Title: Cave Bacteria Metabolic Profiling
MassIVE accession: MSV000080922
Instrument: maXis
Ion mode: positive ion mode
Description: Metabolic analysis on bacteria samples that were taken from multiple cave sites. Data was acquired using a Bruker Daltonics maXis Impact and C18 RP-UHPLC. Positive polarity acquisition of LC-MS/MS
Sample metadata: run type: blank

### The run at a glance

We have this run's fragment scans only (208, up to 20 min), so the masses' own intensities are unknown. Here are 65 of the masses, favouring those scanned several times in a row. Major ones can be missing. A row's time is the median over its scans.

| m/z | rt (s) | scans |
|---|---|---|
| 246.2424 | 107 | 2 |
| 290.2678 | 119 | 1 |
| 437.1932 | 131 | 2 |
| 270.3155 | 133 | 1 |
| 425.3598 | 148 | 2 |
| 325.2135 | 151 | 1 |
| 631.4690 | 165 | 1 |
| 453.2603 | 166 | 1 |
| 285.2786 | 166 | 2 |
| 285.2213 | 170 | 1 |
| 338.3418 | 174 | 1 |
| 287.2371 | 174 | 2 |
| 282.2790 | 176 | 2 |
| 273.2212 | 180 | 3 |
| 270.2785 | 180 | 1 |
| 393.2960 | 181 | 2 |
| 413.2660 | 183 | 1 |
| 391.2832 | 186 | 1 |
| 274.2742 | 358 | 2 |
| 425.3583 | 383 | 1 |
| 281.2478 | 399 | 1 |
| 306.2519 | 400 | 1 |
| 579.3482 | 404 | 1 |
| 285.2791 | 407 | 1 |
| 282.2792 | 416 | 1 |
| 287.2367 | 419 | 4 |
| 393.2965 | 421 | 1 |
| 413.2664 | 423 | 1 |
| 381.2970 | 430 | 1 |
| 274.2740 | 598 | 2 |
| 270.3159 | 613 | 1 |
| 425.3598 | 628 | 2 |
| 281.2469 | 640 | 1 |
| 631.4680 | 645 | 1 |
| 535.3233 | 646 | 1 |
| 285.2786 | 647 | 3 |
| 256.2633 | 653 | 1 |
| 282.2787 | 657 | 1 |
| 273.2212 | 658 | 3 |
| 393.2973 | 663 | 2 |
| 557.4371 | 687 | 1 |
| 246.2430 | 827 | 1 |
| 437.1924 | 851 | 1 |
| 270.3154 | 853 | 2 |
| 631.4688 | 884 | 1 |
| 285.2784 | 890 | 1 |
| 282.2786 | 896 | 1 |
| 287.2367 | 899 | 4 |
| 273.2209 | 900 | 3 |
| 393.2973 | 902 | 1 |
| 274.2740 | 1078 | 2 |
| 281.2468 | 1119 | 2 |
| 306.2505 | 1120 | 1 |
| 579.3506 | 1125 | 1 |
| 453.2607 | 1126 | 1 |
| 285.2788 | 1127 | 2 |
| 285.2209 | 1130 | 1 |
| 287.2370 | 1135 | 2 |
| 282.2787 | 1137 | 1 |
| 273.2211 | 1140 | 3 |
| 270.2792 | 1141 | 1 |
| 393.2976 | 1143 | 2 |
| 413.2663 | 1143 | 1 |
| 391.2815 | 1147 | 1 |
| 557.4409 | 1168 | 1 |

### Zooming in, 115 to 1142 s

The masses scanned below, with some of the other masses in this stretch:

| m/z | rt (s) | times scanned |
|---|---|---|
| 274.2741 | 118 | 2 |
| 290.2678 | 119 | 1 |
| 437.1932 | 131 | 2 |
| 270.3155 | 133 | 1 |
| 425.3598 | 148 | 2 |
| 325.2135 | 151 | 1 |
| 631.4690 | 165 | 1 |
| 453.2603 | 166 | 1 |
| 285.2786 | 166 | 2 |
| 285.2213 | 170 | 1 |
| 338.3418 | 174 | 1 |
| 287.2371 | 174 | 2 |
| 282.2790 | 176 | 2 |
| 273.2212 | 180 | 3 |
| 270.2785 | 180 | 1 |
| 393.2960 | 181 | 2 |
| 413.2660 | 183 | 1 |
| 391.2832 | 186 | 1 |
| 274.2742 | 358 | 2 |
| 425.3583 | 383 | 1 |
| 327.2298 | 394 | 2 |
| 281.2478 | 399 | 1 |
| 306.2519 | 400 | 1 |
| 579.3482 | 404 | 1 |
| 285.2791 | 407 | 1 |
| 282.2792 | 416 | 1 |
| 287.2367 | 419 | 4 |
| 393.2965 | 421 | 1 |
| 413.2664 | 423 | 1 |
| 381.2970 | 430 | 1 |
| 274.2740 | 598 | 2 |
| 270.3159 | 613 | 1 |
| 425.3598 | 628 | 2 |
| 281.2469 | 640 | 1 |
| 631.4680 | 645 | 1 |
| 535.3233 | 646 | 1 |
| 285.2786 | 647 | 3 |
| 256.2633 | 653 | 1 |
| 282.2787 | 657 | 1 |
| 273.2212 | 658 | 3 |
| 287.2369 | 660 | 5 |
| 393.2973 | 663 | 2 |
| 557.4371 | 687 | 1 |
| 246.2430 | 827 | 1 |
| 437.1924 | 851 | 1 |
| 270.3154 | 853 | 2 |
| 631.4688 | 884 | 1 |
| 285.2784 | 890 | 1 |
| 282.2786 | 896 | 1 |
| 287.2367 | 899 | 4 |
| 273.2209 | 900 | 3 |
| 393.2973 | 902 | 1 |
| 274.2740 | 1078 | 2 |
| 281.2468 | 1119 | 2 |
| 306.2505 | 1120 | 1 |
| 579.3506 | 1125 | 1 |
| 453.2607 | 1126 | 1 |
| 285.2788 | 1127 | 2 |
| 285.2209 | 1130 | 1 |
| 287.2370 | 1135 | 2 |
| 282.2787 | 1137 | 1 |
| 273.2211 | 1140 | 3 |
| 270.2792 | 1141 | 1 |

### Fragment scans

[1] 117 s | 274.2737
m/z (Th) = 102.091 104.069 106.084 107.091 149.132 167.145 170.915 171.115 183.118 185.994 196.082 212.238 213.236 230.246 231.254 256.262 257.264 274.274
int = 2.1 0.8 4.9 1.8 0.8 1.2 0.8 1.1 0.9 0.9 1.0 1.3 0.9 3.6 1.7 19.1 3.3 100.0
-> Likely formula C16H35NO2 ([M+H]+, ion C16H36NO2+).
Peak formulas, by exact mass: 102.091 C5H12NO+; 104.069 C4H10NO2+; 149.132 C11H17+; 212.238 C14H30N+ (C2H6O2 lost); 230.246 C14H32NO+ (C2H4O lost); 256.262 C16H34NO+ (H2O lost); 274.274 C16H36NO2+ precursor
Chance of each structure: Lauryldiethanolamine, CCCCCCCCCCCCN(CCO)CCO as [M+H]+, p=6%; Palmitic acid, CCCCCCCCCCCCCCCC(=O)O as [M+NH4]+, p=4%; not listed, p=90%

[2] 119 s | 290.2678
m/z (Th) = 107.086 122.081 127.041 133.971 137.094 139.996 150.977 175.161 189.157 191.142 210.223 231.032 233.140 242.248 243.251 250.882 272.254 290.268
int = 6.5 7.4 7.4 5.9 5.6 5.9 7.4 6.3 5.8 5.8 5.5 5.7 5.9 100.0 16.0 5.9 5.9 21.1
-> Best ion formula, uncertain: C16H36NO3+. This scan alone may not settle the call.
Peak formulas, by exact mass: 107.086 C8H11+; 122.081 C4H12NO3+; 210.223 C14H28N+; 242.248 C15H32NO+ (CH4O2 lost); 290.268 C16H36NO3+ precursor

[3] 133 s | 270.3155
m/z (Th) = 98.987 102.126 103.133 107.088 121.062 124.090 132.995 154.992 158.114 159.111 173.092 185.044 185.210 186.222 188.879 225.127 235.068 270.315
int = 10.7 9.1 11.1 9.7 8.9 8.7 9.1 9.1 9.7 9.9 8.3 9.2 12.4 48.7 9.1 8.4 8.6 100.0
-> Best ion formula, uncertain: C18H40N+.

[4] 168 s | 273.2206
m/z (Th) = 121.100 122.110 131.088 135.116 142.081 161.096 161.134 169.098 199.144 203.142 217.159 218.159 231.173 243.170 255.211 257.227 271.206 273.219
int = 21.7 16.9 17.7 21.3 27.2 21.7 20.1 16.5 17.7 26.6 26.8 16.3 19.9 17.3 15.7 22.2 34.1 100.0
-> Likely formula C19H28O ([M+H]+, ion C19H29O+).
Peak formulas, by exact mass: 121.100 C9H13+; 135.116 C10H15+; 161.096 C11H13O+; 161.134 C12H17+; 203.142 C14H19O+ (C5H10 lost); 217.159 C15H21O+ (C4H8 lost); 231.173 C16H23O+ (C3H6 lost); 255.211 C19H27+ (H2O lost); 273.219 C19H29O+ precursor
Chance of each structure for C19H28O [M+H]+: 18-Norabieta-8,11,13-trien-4-ol, CC(C)c1ccc2c(c1)CCC1C(C)(O)CCCC21C, p=6%; CC(C)c1ccc2c(c1O)CC1C(C)(C)CCCC21C, p=6%; CC1(C)CC2(C)CC(=O)C3=CCCCC4(C)CCC1C342, p=4%; C=CC1(C)C=C2CCC3C(C)C(=O)CCC3(C)C2CC1, p=3%; not listed, p=81%

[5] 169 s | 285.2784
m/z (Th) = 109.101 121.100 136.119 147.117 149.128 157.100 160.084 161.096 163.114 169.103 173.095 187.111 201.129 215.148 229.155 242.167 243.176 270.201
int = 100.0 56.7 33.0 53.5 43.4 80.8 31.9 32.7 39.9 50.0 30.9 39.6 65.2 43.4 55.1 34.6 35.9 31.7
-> Best ion formula, uncertain: C18H37O2+. Much of the strong signal is not assigned to this ion.

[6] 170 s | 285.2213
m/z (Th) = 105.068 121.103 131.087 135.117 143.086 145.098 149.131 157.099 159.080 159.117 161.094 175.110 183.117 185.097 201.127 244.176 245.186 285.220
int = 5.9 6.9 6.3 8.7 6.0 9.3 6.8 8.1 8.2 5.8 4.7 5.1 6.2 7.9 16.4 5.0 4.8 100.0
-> Best ion formula, uncertain: C20H29O+.
Peak formulas, by exact mass: 105.068 C8H9+; 131.087 C10H11+; 135.117 C10H15+; 143.086 C11H11+; 159.080 C11H11O+; 159.117 C12H15+; 183.117 C14H15+; 185.097 C13H13O+; 201.127 C14H17O+ (C6H12 lost); 285.220 C20H29O+ precursor

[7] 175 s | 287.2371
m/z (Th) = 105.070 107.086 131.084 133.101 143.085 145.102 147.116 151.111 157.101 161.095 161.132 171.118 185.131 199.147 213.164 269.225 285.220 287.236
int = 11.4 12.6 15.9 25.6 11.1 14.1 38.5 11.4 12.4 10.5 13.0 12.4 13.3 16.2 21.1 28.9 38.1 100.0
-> Ion formula C20H31O+; adduct and structure open.
Peak formulas, by exact mass: 105.070 C8H9+; 107.086 C8H11+; 131.084 C10H11+; 133.101 C10H13+; 143.085 C11H11+; 145.102 C11H13+; 147.116 C11H15+; 151.111 C10H15O+; 157.101 C12H13+; 161.095 C11H13O+; 161.132 C12H17+; 171.118 C13H15+; 185.131 C14H17+; 199.147 C15H19+ (C5H12O lost); 213.164 C16H21+ (C4H10O lost); 269.225 C20H29+ (H2O lost); 287.236 C20H31O+ precursor

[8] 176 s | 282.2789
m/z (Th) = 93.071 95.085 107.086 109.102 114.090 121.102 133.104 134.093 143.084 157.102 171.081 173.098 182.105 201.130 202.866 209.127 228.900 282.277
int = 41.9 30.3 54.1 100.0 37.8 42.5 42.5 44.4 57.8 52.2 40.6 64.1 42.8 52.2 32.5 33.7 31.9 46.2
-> Best ion formula, uncertain: C18H36NO+. Much of the strong signal is not assigned to this ion.

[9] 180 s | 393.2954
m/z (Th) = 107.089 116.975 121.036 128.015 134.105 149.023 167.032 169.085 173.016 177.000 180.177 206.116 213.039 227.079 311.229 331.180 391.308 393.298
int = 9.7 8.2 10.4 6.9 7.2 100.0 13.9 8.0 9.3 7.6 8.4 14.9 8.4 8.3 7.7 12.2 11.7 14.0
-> Best ion formula, uncertain: C22H42NaO4+. This scan alone may not settle the call.

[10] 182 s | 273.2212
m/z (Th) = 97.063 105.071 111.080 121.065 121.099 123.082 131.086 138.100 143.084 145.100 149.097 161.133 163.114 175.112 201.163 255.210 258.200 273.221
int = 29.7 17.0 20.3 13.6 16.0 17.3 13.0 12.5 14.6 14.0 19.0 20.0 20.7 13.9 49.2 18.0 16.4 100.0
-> Ion formula C19H29O+; adduct and structure open.
Peak formulas, by exact mass: 97.063 C6H9O+; 105.071 C8H9+; 111.080 C7H11O+; 121.065 C8H9O+; 123.082 C8H11O+; 131.086 C10H11+; 145.100 C11H13+; 149.097 C10H13O+; 161.133 C12H17+; 163.114 C11H15O+; 175.112 C12H15O+ (C7H14 lost); 201.163 C15H21+ (C4H8O lost); 255.210 C19H27+ (H2O lost); 273.221 C19H29O+ precursor

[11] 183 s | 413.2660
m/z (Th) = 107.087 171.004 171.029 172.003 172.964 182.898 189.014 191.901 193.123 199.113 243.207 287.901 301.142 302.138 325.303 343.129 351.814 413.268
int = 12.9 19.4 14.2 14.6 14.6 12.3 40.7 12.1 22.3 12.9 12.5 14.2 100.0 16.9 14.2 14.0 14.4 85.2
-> [M+Na]+ of C24H38O4; a weak lead is Dioctyl Phthalate, CCCCCCCCOC(=O)c1ccccc1C(=O)OCCCCCCCC or something close to it.

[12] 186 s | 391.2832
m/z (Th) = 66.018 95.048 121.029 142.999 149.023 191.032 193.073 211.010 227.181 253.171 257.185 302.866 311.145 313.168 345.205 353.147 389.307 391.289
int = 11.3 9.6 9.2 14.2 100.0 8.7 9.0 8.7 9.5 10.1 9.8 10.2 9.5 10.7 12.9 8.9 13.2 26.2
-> Elutes with scan 11, and together they fit one molecule, C24H38O4, as [M+Na]+ there and [M+H]+ here. That would make the ion C24H39O4+.
Peak formulas, by exact mass: 95.048 C6H7O+; 121.029 C7H5O2+; 149.023 C8H5O3+; 227.181 C17H23+; 391.289 C24H39O4+ precursor
Chance of each structure for C24H38O4 [M+H]+: Di-n-2-propylpentylphthalate, CCCC(CCC)COC(=O)c1ccccc1C(=O)OCC(CCC)CCC, p=5%; 2-O-octan-3-yl 1-O-octyl benzene-1,2-dicarboxylate, CCCCCCCCOC(=O)c1ccccc1C(=O)OC(CC)CCCCC, p=4%; 1-O-decyl 2-O-(4-methylpentyl) benzene-1,2-dicarboxylate, CCCCCCCCCCOC(=O)c1ccccc1C(=O)OCCCC(C)C, p=3%; not listed, p=88%

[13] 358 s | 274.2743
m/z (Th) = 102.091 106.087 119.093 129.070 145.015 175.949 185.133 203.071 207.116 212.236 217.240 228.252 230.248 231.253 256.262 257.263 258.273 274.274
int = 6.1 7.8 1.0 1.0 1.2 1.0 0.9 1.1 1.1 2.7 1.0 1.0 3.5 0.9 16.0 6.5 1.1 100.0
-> Best ion formula, uncertain: C16H36NO2+.
Peak formulas, by exact mass: 102.091 C5H12NO+; 106.087 C4H12NO2+; 212.236 C14H30N+ (C2H6O2 lost); 230.248 C14H32NO+ (C2H4O lost); 256.262 C16H34NO+ (H2O lost); 274.274 C16H36NO2+ precursor
Chance of each structure: Palmitic acid, CCCCCCCCCCCCCCCC(=O)O as [M+NH4]+, p=24%; Lauryldiethanolamine, CCCCCCCCCCCCN(CCO)CCO as [M+H]+, p=5%; not listed, p=71%

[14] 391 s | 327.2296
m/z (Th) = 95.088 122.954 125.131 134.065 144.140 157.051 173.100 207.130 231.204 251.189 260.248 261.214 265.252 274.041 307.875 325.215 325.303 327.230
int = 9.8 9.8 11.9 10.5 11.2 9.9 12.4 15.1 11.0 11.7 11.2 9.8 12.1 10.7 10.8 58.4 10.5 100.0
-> Fragments with one fitting formula: 144.140 C8H18NO+, 125.131 C9H17+.

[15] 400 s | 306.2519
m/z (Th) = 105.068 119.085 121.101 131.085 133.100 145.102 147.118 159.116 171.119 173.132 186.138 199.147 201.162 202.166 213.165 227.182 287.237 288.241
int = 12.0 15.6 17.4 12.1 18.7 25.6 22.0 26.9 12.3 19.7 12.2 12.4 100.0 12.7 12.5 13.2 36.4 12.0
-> Ion formula C20H33O2+; adduct and structure open. What was isolated is the M+1 isotope of that ion.

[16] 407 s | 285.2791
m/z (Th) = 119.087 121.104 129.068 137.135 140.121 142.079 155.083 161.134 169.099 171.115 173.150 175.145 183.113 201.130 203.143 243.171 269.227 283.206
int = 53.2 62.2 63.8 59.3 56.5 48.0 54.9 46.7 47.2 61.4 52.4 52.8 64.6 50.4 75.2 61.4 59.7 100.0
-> Best ion formula, uncertain: C18H37O2+. This scan alone may not settle the call. Much of the strong signal is not assigned to this ion.

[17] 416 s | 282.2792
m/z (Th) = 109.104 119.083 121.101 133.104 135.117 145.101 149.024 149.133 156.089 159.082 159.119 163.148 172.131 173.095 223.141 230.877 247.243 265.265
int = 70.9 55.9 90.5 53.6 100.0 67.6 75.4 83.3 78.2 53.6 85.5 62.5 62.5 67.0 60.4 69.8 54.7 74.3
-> Best ion formula, uncertain: C18H36NO+. Much of the strong signal is not assigned to this ion.

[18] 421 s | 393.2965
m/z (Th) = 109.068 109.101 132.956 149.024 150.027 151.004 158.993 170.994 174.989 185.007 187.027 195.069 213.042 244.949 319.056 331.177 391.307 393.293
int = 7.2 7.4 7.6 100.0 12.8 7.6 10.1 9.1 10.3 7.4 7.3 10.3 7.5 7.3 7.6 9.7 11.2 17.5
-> Best ion formula, uncertain: C22H42NaO4+. This scan alone may not settle the call.

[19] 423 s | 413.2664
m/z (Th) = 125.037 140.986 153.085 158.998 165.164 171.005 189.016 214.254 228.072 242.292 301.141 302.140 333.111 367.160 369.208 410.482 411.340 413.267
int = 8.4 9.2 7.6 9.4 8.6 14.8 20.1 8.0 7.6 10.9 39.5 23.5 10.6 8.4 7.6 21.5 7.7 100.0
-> Ion formula C24H38NaO4+; adduct and structure open.

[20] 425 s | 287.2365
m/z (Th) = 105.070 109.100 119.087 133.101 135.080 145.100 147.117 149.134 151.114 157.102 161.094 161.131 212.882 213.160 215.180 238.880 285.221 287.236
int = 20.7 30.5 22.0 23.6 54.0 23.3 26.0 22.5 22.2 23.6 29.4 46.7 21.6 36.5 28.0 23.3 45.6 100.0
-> Best ion formula, uncertain: C20H31O+.

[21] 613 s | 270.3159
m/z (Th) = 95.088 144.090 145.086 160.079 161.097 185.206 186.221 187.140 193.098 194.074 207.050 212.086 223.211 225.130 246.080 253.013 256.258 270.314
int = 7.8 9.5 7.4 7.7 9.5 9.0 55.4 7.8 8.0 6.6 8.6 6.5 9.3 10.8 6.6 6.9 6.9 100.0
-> Best ion formula, uncertain: C18H40N+.

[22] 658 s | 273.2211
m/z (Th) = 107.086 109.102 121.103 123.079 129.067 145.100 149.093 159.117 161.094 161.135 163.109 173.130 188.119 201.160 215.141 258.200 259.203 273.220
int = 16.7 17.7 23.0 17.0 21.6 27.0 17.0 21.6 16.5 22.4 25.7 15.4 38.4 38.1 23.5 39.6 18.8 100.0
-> Ion formula C19H29O+; adduct and structure open.
Peak formulas, by exact mass: 107.086 C8H11+; 109.102 C8H13+; 121.103 C9H13+; 123.079 C8H11O+; 145.100 C11H13+; 159.117 C12H15+; 215.141 C15H19O+ (C4H10 lost); 273.220 C19H29O+ precursor

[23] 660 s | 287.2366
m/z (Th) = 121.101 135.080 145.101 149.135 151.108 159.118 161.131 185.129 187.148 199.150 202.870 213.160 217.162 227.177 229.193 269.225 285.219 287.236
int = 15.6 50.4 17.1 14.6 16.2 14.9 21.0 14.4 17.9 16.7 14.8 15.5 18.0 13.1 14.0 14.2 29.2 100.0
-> Ion formula C20H31O+; adduct and structure open.
Peak formulas, by exact mass: 121.101 C9H13+; 135.080 C9H11O+; 145.101 C11H13+; 159.118 C12H15+; 161.131 C12H17+; 187.148 C14H19+; 199.150 C15H19+ (C5H12O lost); 227.177 C17H23+ (C3H8O lost); 229.193 C17H25+ (C3H6O lost); 269.225 C20H29+ (H2O lost); 287.236 C20H31O+ precursor

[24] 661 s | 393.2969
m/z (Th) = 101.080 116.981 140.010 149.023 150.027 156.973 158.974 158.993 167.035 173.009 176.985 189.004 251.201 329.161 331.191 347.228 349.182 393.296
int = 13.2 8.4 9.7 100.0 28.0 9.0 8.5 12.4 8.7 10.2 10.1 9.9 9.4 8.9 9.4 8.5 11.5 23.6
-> Best ion formula, uncertain: C22H42NaO4+. This scan alone may not settle the call.

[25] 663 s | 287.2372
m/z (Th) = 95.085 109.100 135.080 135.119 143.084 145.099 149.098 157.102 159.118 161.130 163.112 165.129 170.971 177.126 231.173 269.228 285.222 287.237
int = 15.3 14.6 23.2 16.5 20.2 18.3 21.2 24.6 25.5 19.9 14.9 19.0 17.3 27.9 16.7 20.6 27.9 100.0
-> Ion formula C20H31O+; adduct and structure open.
Peak formulas, by exact mass: 95.085 C7H11+; 109.100 C8H13+; 135.080 C9H11O+; 143.084 C11H11+; 149.098 C10H13O+; 157.102 C12H13+; 159.118 C12H15+; 163.112 C11H15O+; 165.129 C11H17O+; 177.126 C12H17O+; 231.173 C16H23O+ (C4H8 lost); 269.228 C20H29+ (H2O lost); 287.237 C20H31O+ precursor

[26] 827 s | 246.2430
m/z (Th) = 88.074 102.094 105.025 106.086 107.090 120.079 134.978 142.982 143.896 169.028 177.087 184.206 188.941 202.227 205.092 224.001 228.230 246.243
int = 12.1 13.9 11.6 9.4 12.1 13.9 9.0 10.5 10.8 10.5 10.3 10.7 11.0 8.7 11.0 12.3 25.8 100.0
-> Best ion formula, uncertain: C14H32NO2+.

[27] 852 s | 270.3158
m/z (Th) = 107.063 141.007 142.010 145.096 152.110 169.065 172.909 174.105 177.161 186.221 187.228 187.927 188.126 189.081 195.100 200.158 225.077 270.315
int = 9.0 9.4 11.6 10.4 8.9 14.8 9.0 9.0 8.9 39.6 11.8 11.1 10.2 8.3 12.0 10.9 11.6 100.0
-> Best ion formula, uncertain: C18H40N+.

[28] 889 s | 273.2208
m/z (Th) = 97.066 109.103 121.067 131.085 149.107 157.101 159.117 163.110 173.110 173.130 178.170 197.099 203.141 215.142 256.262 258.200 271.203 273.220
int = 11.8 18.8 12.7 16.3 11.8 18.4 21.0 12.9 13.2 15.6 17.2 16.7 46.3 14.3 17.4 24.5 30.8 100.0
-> Best ion formula, uncertain: C19H29O+. This scan alone may not settle the call.

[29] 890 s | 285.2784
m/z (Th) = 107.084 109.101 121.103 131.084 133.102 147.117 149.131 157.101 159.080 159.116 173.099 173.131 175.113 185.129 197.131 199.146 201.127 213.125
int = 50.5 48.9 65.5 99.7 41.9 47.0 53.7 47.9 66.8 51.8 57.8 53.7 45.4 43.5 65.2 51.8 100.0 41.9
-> Best ion formula, uncertain: C18H37O2+. This scan alone may not settle the call.

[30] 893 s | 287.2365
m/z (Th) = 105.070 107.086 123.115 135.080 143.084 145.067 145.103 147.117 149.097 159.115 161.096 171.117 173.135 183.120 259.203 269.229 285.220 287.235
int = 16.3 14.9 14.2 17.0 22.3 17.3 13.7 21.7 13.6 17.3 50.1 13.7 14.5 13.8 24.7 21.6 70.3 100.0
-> Ion formula C20H31O+; adduct and structure open.
Peak formulas, by exact mass: 105.070 C8H9+; 107.086 C8H11+; 123.115 C9H15+; 135.080 C9H11O+; 143.084 C11H11+; 147.117 C11H15+; 149.097 C10H13O+; 159.115 C12H15+; 161.096 C11H13O+; 171.117 C13H15+; 259.203 C18H27O+ (C2H4 lost); 269.229 C20H29+ (H2O lost); 287.235 C20H31O+ precursor

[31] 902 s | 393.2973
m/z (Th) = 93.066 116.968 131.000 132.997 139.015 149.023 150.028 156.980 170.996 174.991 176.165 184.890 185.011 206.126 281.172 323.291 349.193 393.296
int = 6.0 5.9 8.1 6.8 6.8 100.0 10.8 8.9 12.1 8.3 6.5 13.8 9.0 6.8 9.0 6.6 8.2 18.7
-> Best ion formula, uncertain: C22H42NaO4+. The call may need more than this one scan.

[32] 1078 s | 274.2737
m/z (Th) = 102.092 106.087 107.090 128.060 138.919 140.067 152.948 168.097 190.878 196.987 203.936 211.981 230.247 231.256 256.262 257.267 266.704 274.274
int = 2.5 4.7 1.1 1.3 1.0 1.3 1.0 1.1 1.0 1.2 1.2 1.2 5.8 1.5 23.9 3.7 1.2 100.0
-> Likely formula C16H35NO2 ([M+H]+, ion C16H36NO2+).
Peak formulas, by exact mass: 102.092 C5H12NO+; 106.087 C4H12NO2+; 230.247 C14H32NO+ (C2H4O lost); 256.262 C16H34NO+ (H2O lost); 274.274 C16H36NO2+ precursor

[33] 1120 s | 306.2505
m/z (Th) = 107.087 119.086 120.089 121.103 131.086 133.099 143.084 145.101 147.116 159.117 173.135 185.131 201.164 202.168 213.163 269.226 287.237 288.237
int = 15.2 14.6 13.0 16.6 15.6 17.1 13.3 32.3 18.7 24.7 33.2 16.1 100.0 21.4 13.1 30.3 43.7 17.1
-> Ion formula C20H33O2+; adduct and structure open. What was isolated is the M+1 isotope of that ion.

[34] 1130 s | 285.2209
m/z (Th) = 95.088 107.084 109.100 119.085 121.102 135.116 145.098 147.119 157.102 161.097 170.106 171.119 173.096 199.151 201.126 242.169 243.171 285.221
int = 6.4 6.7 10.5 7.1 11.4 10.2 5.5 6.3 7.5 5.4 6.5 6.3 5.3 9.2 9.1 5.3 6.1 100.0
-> Ion formula C20H29O+; adduct and structure open.
Peak formulas, by exact mass: 107.084 C8H11+; 109.100 C8H13+; 119.085 C9H11+; 121.102 C9H13+; 135.116 C10H15+; 147.119 C11H15+; 157.102 C12H13+; 161.097 C11H13O+; 173.096 C12H13O+; 201.126 C14H17O+ (C6H12 lost); 285.221 C20H29O+ precursor

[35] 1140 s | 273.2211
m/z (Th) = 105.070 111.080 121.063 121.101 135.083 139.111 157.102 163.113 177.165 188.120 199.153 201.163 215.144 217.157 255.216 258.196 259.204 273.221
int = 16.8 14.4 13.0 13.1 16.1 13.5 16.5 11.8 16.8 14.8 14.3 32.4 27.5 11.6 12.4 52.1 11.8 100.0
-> Ion formula C19H29O+; adduct and structure open.
Peak formulas, by exact mass: 105.070 C8H9+; 111.080 C7H11O+; 121.063 C8H9O+; 121.101 C9H13+; 139.111 C9H15O+; 157.102 C12H13+; 163.113 C11H15O+; 177.165 C13H21+ (C6H8O lost); 201.163 C15H21+ (C4H8O lost); 215.144 C15H19O+ (C4H10 lost); 217.157 C15H21O+ (C4H8 lost); 259.204 C18H27O+ (CH2 lost); 273.221 C19H29O+ precursor

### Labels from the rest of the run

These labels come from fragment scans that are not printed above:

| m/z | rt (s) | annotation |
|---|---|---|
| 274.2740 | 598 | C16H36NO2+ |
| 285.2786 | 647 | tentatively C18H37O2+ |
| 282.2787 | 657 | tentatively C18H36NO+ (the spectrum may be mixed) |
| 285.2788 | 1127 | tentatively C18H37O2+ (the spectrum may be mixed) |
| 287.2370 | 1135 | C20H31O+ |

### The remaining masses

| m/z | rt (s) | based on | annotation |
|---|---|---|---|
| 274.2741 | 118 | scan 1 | probably C16H35NO2 [M+H]+ |
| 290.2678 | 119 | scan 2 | tentatively C16H36NO3+ |
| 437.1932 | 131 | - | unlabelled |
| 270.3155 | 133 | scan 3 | tentatively C18H40N+ |
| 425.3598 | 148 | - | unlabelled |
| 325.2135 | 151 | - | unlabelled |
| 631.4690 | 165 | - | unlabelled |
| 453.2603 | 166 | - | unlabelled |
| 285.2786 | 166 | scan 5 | tentatively C18H37O2+ (the spectrum may be mixed) |
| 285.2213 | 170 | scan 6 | tentatively C20H29O+ |
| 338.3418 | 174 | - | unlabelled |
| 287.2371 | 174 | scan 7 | C20H31O+ |
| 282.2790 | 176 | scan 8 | tentatively C18H36NO+ (the spectrum may be mixed) |
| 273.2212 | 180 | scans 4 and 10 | probably C19H28O [M+H]+ |
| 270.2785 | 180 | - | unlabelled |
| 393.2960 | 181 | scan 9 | tentatively C22H42NaO4+ |
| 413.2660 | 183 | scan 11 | tentatively Dioctyl Phthalate or an isomer, C24H38O4 [M+Na]+, usually a lab contaminant |
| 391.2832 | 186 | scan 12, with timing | probably [M+H]+ of the molecule that gives 413.2660 (tentatively Dioctyl Phthalate or an isomer), usually a lab contaminant |
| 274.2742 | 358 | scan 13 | tentatively C16H36NO2+ |
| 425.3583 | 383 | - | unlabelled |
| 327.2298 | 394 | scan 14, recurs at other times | unlabelled (perhaps background, or a peak's tail) |
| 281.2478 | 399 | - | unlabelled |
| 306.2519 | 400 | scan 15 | perhaps an isotope peak of C20H33O2+ |
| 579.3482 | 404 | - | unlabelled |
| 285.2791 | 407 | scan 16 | tentatively C18H37O2+ (the spectrum may be mixed) |
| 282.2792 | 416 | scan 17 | tentatively C18H36NO+ (the spectrum may be mixed) |
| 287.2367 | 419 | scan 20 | tentatively C20H31O+ |
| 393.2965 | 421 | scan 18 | tentatively C22H42NaO4+ |
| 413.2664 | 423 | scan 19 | probably C24H38NaO4+ |
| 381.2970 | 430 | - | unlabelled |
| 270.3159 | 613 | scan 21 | tentatively C18H40N+ |
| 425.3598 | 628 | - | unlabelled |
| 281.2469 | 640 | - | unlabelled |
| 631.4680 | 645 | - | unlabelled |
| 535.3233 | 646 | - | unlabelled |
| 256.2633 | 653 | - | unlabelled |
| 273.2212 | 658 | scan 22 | C19H29O+ |
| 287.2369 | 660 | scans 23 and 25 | C20H31O+ |
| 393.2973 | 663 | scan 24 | tentatively C22H42NaO4+ |
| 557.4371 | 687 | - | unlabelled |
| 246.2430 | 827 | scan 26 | tentatively C14H32NO2+ |
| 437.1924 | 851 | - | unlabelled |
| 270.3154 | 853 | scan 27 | tentatively C18H40N+ |
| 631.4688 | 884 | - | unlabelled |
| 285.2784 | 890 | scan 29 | tentatively C18H37O2+ |
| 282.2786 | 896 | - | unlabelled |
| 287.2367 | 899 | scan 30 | C20H31O+ |
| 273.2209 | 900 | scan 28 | tentatively C19H29O+ |
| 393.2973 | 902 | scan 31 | tentatively C22H42NaO4+ |
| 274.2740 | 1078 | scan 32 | probably C16H35NO2 [M+H]+ |
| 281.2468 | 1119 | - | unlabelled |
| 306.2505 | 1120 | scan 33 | perhaps an isotope peak of C20H33O2+ |
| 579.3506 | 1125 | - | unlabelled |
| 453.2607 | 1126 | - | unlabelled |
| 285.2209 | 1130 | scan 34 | C20H29O+ |
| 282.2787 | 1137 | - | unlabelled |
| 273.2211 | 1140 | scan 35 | C19H29O+ |
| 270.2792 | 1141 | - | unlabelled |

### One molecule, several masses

- At 183 s, 2 masses probably come from one molecule, tentatively Dioctyl Phthalate or an isomer (C24H38O4), usually a lab contaminant: 413.2660 [M+Na]+ and 391.2832 [M+H]+.